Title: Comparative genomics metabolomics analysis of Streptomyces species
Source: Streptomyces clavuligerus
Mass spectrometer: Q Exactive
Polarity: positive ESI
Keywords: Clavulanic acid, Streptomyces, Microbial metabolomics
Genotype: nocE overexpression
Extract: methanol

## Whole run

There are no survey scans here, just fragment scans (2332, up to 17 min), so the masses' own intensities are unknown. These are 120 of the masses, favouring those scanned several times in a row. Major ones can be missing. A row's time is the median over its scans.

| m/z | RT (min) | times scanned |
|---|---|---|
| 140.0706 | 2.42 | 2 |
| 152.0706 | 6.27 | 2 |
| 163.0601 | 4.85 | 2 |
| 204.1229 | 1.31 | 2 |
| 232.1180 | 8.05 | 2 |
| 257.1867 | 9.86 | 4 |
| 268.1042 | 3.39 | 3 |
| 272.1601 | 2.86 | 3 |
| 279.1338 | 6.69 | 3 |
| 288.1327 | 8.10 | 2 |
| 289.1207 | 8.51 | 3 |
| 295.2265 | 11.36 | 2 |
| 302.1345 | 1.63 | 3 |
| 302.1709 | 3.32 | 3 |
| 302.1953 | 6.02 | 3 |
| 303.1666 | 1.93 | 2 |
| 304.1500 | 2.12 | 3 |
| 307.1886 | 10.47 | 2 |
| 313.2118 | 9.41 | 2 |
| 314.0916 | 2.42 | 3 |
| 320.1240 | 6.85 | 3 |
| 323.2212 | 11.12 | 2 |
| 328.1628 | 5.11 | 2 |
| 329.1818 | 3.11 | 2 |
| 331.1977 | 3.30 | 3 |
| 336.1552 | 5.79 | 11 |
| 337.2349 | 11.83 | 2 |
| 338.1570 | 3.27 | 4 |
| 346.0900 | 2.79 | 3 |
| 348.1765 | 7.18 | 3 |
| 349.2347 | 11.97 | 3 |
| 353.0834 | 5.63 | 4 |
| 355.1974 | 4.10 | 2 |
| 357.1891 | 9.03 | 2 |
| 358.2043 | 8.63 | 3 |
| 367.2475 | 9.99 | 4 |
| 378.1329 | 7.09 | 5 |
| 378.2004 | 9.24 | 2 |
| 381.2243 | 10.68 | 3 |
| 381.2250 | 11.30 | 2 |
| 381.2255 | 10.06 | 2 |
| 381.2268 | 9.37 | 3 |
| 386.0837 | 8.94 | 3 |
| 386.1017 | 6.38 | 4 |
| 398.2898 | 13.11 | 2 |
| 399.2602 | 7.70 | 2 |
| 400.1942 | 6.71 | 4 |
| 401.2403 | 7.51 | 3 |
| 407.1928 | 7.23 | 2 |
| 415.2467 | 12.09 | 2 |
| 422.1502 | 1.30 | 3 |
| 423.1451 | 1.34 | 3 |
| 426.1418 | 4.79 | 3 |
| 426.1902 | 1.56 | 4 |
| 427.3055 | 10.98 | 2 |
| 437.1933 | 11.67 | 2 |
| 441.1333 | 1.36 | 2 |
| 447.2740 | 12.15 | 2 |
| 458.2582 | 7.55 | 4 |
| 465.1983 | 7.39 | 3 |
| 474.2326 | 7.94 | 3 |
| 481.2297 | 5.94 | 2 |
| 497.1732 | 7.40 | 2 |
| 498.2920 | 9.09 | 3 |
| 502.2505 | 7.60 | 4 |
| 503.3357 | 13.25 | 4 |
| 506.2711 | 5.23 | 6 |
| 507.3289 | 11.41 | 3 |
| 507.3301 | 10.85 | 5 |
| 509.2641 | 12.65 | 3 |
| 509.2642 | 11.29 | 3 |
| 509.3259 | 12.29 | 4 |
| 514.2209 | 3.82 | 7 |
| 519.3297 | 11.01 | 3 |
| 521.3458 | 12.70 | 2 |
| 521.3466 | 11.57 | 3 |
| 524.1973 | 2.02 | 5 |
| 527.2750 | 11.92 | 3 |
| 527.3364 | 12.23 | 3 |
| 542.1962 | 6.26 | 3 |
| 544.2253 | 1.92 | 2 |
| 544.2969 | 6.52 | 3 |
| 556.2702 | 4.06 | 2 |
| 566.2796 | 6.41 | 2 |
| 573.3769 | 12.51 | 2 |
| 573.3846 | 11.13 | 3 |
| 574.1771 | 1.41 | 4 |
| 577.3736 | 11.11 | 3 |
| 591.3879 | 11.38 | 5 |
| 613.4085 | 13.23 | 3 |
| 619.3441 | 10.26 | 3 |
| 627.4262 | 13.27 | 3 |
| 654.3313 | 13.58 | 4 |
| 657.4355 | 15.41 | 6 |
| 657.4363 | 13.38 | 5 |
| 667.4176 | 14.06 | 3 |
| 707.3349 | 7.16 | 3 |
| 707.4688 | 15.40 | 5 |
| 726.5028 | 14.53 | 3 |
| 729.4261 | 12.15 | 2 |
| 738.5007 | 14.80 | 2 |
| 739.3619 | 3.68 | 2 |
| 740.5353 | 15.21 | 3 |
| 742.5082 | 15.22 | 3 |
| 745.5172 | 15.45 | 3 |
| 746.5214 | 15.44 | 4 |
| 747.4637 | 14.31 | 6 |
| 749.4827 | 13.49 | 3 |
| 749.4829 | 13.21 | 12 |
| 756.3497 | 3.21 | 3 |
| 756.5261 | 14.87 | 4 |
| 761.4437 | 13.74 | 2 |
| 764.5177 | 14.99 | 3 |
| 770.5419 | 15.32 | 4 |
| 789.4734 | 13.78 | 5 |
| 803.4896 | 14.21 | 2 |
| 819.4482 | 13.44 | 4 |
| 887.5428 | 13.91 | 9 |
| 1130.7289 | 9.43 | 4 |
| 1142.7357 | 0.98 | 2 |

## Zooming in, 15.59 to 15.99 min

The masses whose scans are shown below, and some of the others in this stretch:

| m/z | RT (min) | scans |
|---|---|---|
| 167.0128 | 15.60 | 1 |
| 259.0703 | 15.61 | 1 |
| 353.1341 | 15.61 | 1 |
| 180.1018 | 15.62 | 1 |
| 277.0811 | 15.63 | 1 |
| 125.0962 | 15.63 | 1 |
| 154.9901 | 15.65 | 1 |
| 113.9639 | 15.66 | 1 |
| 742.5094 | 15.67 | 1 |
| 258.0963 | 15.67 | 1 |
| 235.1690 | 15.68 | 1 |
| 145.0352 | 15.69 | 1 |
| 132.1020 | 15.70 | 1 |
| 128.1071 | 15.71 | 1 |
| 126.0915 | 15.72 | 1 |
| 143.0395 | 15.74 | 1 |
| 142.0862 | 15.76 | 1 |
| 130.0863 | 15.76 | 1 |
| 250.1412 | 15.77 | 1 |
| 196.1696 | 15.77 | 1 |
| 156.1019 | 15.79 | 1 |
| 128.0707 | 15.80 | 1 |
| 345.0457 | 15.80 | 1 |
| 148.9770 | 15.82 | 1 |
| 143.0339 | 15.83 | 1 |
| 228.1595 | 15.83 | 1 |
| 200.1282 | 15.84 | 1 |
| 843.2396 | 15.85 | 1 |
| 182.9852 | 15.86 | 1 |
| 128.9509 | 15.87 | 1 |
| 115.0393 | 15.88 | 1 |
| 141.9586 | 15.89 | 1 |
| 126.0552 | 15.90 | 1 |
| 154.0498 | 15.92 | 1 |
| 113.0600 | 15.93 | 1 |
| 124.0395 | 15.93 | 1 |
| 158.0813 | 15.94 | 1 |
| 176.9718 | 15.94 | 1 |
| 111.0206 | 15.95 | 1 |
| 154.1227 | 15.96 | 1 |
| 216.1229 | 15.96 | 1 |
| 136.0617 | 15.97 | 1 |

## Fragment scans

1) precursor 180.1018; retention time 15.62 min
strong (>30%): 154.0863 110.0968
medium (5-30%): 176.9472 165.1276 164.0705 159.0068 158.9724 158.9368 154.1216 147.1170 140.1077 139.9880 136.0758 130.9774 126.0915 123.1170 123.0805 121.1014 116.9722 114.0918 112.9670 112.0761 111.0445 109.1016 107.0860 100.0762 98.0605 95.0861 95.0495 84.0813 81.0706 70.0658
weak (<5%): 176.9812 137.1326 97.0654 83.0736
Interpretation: The ion is C10H14NO2+.
Peak formulas, by exact mass: 70.0658: C4H8N+ (C6H6O2 lost) | 81.0706: C6H9+ (C4H5NO2 lost) | 84.0813: C5H10N+ (C5H4O2 lost) | 95.0495: C6H7O+ (C4H7NO lost) | 95.0861: C7H11+ (C3H3NO2 lost) | 97.0654: C6H9O+ (C4H5NO lost) | 98.0605: C5H8NO+ (C5H6O lost) | 100.0762: C5H10NO+ (C5H4O lost) | 107.0860: C8H11+ (C2H3NO2 lost) | 109.1016: C8H13+ (C2HNO2 lost) | 110.0968: C7H12N+ (C3H2O2 lost) | 111.0445: C6H7O2+ (C4H7N lost) | 112.0761: C6H10NO+ (C4H4O lost) | 114.0918: C6H12NO+ (C4H2O lost) | 121.1014: C9H13+ (CHNO2 lost) | 123.0805: C8H11O+ (C2H3NO lost) | 126.0915: C7H12NO+ (C3H2O lost) | 136.0758: C8H10NO+ (C2H4O lost) | 154.0863: C8H12NO2+ (C2H2 lost) | 164.0705: C9H10NO2+ (CH4 lost)

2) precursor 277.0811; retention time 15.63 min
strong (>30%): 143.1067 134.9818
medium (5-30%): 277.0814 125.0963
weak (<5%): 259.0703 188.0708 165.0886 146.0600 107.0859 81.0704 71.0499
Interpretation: Likely formula C9H19O6P ([M+Na]+, ion C9H19NaO6P+).
Peak formulas, by exact mass: 125.0963: C8H13O+ | 134.9818: CH5NaO4P+ (C8H14O2 lost) | 143.1067: C8H15O2+ (CH4NaO4P lost) | 277.0814: precursor

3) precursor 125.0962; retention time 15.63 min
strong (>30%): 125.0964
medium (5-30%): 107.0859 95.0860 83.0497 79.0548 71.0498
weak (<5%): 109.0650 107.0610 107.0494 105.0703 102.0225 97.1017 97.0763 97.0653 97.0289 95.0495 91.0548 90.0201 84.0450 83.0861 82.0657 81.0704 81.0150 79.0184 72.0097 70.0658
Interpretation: The ion is C8H13O+.
Peak formulas, by exact mass: 71.0498: C4H7O+ (C4H6 lost) | 79.0548: C6H7+ (C2H6O lost) | 81.0704: C6H9+ (C2H4O lost) | 83.0497: C5H7O+ (C3H6 lost) | 83.0861: C6H11+ (C2H2O lost) | 91.0548: C7H7+ | 95.0860: C7H11+ (CH2O lost) | 97.0653: C6H9O+ (C2H4 lost) | 97.1017: C7H13+ (CO lost) | 107.0859: C8H11+ (H2O lost) | 109.0650: C7H9O+ (CH4 lost) | 125.0964: precursor

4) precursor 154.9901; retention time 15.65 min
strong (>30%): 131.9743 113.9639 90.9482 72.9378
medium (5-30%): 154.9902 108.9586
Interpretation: Likely inorganic or metal-containing ion.

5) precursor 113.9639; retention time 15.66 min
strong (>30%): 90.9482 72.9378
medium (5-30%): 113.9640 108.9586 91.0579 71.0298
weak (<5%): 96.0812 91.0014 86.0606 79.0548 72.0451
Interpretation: Reads as iron adduct ion (FeC2H4NO+).

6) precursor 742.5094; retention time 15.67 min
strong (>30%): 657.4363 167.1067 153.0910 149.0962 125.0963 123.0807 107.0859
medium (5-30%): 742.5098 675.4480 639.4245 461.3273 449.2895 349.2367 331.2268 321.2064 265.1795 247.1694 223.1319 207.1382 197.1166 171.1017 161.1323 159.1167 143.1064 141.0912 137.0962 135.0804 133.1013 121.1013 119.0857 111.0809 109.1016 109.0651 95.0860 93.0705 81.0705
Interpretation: Tentatively Nigericin, COC1CC(CC2CCC(C)C(C(C)C(=O)O)O2)OC2(OC(C)(C3CCC(C)(C4OC(C5OC(O)(CO)C(C)CC5C)CC4C)O3)CC2C)C1C (C40H68O11, [M+NH4]+).
Peak formulas, by exact mass: 81.0705: C6H9+ | 93.0705: C7H9+ | 95.0860: C7H11+ | 107.0859: C8H11+ | 109.0651: C7H9O+ | 109.1016: C8H13+ | 111.0809: C7H11O+ | 119.0857: C9H11+ | 121.1013: C9H13+ | 123.0807: C8H11O+ | 125.0963: C8H13O+ | 133.1013: C10H13+ | 135.0804: C9H11O+ | 137.0962: C9H13O+ | 141.0912: C8H13O2+ | 143.1064: C8H15O2+ | 149.0962: C10H13O+ | 153.0910: C9H13O2+ | 159.1167: C12H15+ | 161.1323: C12H17+ | 167.1067: C10H15O2+ | 171.1017: C9H15O3+ | 197.1166: C11H17O3+ | 207.1382: C13H19O2+ | 247.1694: C16H23O2+ | 265.1795: C16H25O3+ | 321.2064: C19H29O4+ | 331.2268: C21H31O3+ | 349.2367: C21H33O4+ | 449.2895: C26H41O6+ | 461.3273: C28H45O5+ | 639.4245: C39H59O7+ | 657.4363: C39H61O8+ | 675.4480: C39H63O9+ | 742.5098: precursor
Ranked candidates for C40H68O11 [M+NH4]+: Nigericin, COC1CC(CC2CCC(C)C(C(C)C(=O)O)O2)OC2(OC(C)(C3CCC(C)(C4OC(C5OC(O)(CO)C(C)CC5C)CC4C)O3)CC2C)C1C 0.53 | Abierixin, COC1CC(CC(O)CCC(C)C=C(C)C(=O)O)OC2(OC(C)(C3CCC(C)(C4OC(C5OC(O)(CO)C(C)CC5C)CC4C)O3)CC2C)C1C 0.12 | CC1CC(C)C(O)(CO)OC1C1CC(C)C(C2(C)CCC(C3(C)CC(C)C4(OC(CC5CCC(C)C(C(C)C(=O)O)O5)CC(CO)C4C)O3)O2)O1 0.04 | not listed 0.31

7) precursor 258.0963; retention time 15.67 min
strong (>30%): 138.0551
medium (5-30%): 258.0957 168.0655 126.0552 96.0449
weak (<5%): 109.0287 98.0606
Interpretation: The ion is C11H16NO6+.
Peak formulas, by exact mass: 96.0449: C5H6NO+ (C6H10O5 lost) | 126.0552: C6H8NO2+ (C5H8O4 lost) | 138.0551: C7H8NO2+ (C4H8O4 lost) | 168.0655: C8H10NO3+ (C3H6O3 lost) | 258.0957: precursor
Ranked candidates for C11H17NO7 [M+H-H2O]+: C=CC(=O)N(C(C)=O)C1C(O)OC(CO)C(O)C1O 0.25 | CC(O)=NC1C2OCC(O2)C(O)C1OC(C)C(=O)O 0.03 | not listed 0.72

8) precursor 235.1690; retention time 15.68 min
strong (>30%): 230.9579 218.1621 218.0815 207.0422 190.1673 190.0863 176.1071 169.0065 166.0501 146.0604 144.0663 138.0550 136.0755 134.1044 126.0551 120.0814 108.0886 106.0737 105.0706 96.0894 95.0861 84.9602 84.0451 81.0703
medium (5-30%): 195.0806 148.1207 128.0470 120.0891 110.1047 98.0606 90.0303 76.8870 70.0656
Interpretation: Low-mass fragments fit 95.0861 C7H11+, 81.0703 C6H9+, 70.0656 C4H8N+.

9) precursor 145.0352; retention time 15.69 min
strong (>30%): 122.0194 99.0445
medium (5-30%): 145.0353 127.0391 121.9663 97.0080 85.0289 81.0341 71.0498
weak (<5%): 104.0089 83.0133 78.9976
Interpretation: No confident match or formula.

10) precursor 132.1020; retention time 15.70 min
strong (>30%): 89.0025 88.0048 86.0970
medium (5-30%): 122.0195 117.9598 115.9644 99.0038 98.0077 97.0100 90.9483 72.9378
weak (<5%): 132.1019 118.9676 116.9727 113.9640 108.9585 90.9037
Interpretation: [M+H]+ of C6H13NO2; a weak lead is Leucine, CC(C)CC(N)C(=O)O or something close to it. Some main peaks are unassigned, so the spectrum may be mixed.

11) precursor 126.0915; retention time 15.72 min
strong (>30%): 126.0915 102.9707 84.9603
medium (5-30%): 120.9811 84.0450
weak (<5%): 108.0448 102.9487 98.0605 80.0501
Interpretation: The ion is C7H12NO+. A better scan would help confirm this. Some main peaks are unassigned, so the spectrum may be mixed.

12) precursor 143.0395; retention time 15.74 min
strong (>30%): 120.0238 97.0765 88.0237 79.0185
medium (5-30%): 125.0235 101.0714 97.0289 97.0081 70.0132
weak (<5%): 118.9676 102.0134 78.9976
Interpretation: No annotation.

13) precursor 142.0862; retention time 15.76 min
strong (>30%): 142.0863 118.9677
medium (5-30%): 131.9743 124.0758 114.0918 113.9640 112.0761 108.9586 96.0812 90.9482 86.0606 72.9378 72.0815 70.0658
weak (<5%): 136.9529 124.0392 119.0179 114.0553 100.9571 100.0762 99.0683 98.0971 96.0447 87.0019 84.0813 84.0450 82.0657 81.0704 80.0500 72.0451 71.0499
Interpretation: Ion formula probably C7H12NO2+.

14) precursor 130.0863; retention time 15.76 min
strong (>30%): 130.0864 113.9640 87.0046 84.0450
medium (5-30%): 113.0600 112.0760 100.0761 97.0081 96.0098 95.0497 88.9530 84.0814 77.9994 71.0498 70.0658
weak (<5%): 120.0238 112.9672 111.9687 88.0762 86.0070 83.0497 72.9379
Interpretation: Likely formula C6H11NO2 ([M+H]+, ion C6H12NO2+). Some main peaks are unassigned, so the spectrum may be mixed.

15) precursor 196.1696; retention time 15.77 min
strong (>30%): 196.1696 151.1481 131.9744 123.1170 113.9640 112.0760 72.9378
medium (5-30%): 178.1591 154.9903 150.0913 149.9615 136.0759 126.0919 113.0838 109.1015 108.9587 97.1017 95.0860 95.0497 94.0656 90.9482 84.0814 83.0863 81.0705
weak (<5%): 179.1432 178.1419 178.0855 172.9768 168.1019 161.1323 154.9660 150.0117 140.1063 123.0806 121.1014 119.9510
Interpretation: Ion formula probably C12H22NO+.
Peak formulas, by exact mass: 81.0705: C6H9+ (C6H13NO lost) | 83.0863: C6H11+ (C6H11NO lost) | 84.0814: C5H10N+ (C7H12O lost) | 94.0656: C6H8N+ (C6H14O lost) | 95.0497: C6H7O+ (C6H15N lost) | 95.0860: C7H11+ (C5H11NO lost) | 97.1017: C7H13+ (C5H9NO lost) | 109.1015: C8H13+ (C4H9NO lost) | 112.0760: C6H10NO+ (C6H12 lost) | 123.1170: C9H15+ (C3H7NO lost) | 126.0919: C7H12NO+ (C5H10 lost) | 151.1481: C11H19+ (CH3NO lost) | 178.1591: C12H20N+ (H2O lost) | 196.1696: precursor

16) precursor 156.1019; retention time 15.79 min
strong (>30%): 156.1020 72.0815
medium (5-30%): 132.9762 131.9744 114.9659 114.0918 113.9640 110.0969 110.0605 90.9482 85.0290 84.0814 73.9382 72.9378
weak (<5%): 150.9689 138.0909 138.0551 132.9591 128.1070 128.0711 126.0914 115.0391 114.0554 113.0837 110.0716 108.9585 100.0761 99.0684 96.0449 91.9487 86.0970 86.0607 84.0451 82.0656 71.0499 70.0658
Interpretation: The ion is C8H14NO2+.
Peak formulas, by exact mass: 71.0499: C4H7O+ (C4H7NO lost) | 72.0815: C4H10N+ (C4H4O2 lost) | 84.0451: C4H6NO+ (C4H8O lost) | 84.0814: C5H10N+ (C3H4O2 lost) | 85.0290: C4H5O2+ (C4H9N lost) | 86.0607: C4H8NO+ (C4H6O lost) | 86.0970: C5H12N+ (C3H2O2 lost) | 96.0449: C5H6NO+ (C3H8O lost) | 110.0605: C6H8NO+ (C2H6O lost) | 110.0969: C7H12N+ (CH2O2 lost) | 114.0554: C5H8NO2+ (C3H6 lost) | 114.0918: C6H12NO+ (C2H2O lost) | 128.0711: C6H10NO2+ (C2H4 lost) | 138.0909: C8H12NO+ (H2O lost) | 156.1020: precursor

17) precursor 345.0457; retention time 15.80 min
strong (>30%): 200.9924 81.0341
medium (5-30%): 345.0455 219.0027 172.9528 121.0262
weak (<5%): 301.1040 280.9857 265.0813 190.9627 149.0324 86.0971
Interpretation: C10H15N2O8P, seen as [M+Na]+. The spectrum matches Thymidine 5'-monophosphate, Cc1cn(C2CC(O)C(COP(=O)(O)O)O2)c(=O)[nH]c1=O (MSI level 2).
Peak formulas, by exact mass: 81.0341: C5H5O+ | 121.0262: C5H6NaO2+ | 149.0324: C5H6N2NaO2+ (C5H9O6P lost) | 200.9924: C5H7NaO5P+ (C5H8N2O3 lost) | 219.0027: C5H9NaO6P+ (C5H6N2O2 lost) | 345.0455: precursor

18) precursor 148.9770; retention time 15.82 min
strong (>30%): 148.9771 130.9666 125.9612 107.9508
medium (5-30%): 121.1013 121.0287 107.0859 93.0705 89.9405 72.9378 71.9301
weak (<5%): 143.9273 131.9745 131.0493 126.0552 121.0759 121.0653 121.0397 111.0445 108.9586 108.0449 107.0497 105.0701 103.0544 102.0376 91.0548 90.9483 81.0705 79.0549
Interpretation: Reads as iron adduct ion (FeC2H7NO3+).

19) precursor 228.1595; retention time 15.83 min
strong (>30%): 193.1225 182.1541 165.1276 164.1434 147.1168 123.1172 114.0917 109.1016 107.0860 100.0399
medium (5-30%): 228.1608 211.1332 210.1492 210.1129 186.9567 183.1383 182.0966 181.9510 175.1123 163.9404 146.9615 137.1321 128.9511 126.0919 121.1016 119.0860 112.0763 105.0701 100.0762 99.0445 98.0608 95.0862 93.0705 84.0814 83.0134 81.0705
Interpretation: The ion is C12H22NO3+.
Peak formulas, by exact mass: 81.0705: C6H9+ (C6H13NO3 lost) | 83.0134: C4H3O2+ (C8H19NO lost) | 84.0814: C5H10N+ (C7H12O3 lost) | 93.0705: C7H9+ (C5H13NO3 lost) | 95.0862: C7H11+ (C5H11NO3 lost) | 98.0608: C5H8NO+ (C7H14O2 lost) | 99.0445: C5H7O2+ (C7H15NO lost) | 100.0399: C4H6NO2+ (C8H16O lost) | 100.0762: C5H10NO+ (C7H12O2 lost) | 105.0701: C8H9+ | 107.0860: C8H11+ (C4H11NO3 lost) | 109.1016: C8H13+ (C4H9NO3 lost) | 112.0763: C6H10NO+ (C6H12O2 lost) | 114.0917: C6H12NO+ (C6H10O2 lost) | 119.0860: C9H11+ | 121.1016: C9H13+ (C3H9NO3 lost) | 123.1172: C9H15+ (C3H7NO3 lost) | 126.0919: C7H12NO+ (C5H10O2 lost) | 137.1321: C10H17+ (C2H5NO3 lost) | 147.1168: C11H15+ | 164.1434: C11H18N+ (CH2O2 + H2O lost) | 165.1276: C11H17O+ (CH5NO2 lost) | 175.1123: C12H15O+ (2 H2O + NH3 lost) | 182.1541: C11H20NO+ (CH2O2 lost) | 183.1383: C11H19O2+ (CH3NO lost) | 193.1225: C12H17O2+ (H2O + NH3 lost) | 210.1492: C12H20NO2+ (H2O lost) | 211.1332: C12H19O3+ (NH3 lost) | 228.1608: precursor

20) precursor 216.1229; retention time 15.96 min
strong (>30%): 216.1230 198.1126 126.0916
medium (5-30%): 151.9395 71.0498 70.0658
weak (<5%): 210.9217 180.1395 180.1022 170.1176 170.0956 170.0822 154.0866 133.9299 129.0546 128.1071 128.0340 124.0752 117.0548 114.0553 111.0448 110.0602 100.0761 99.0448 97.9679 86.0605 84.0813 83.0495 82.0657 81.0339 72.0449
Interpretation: The ion is C10H18NO4+.
Peak formulas, by exact mass: 70.0658: C4H8N+ (C6H10O4 lost) | 71.0498: C4H7O+ (C6H11NO3 lost) | 81.0339: C5H5O+ (C5H13NO3 lost) | 83.0495: C5H7O+ (C5H11NO3 lost) | 84.0813: C5H10N+ (C5H8O4 lost) | 100.0761: C5H10NO+ (C5H8O3 lost) | 126.0916: C7H12NO+ (C3H6O3 lost) | 129.0546: C6H9O3+ (C4H9NO lost) | 154.0866: C8H12NO2+ (C2H6O2 lost) | 170.0822: C8H12NO3+ (C2H6O lost) | 170.1176: C9H16NO2+ (CH2O2 lost) | 198.1126: C10H16NO3+ (H2O lost) | 216.1230: precursor

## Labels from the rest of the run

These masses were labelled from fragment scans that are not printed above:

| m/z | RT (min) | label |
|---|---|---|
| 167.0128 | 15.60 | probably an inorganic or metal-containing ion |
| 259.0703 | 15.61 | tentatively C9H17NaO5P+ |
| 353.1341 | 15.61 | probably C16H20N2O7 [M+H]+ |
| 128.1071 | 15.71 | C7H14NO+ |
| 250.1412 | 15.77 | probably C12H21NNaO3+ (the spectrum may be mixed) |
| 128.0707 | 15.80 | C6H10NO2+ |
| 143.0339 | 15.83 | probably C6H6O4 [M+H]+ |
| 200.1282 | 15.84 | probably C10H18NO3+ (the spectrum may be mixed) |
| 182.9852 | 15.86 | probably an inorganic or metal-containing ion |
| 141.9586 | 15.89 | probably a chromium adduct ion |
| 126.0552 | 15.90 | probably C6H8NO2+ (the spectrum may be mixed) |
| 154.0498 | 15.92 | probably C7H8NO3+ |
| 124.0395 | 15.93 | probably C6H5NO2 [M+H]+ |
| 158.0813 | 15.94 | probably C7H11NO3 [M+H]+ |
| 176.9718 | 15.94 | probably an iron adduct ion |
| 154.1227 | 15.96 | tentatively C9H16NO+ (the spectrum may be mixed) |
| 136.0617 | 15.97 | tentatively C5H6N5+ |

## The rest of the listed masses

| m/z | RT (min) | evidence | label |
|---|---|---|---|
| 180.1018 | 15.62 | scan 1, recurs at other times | C10H14NO2+ (perhaps background, or a peak's tail) |
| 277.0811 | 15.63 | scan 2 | probably C9H19O6P [M+Na]+ |
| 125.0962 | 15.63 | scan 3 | C8H13O+ |
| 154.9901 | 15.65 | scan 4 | probably an inorganic or metal-containing ion |
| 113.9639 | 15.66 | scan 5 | probably an iron adduct ion |
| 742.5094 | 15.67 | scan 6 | tentatively Nigericin, C40H68O11 [M+NH4]+ |
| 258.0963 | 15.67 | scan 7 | C11H16NO6+ |
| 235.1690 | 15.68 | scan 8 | unlabelled |
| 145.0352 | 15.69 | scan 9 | unlabelled |
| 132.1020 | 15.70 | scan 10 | tentatively Leucine or an isomer, C6H13NO2 [M+H]+ (the spectrum may be mixed) |
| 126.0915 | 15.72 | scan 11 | probably C7H12NO+ (the spectrum may be mixed) |
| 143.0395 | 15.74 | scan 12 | unlabelled |
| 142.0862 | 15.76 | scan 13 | tentatively C7H12NO2+ |
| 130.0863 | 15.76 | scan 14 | probably C6H11NO2 [M+H]+ (the spectrum may be mixed) |
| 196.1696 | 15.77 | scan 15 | tentatively C12H22NO+ |
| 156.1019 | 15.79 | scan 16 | C8H14NO2+ |
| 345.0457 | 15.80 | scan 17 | putatively Thymidine 5'-monophosphate, C10H15N2O8P [M+Na]+ |
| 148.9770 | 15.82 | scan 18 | probably an iron adduct ion |
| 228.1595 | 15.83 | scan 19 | C12H22NO3+ |
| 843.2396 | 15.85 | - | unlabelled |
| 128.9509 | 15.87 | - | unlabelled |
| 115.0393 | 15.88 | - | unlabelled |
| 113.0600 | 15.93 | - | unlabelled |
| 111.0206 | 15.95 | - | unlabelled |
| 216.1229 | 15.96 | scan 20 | C10H18NO4+ |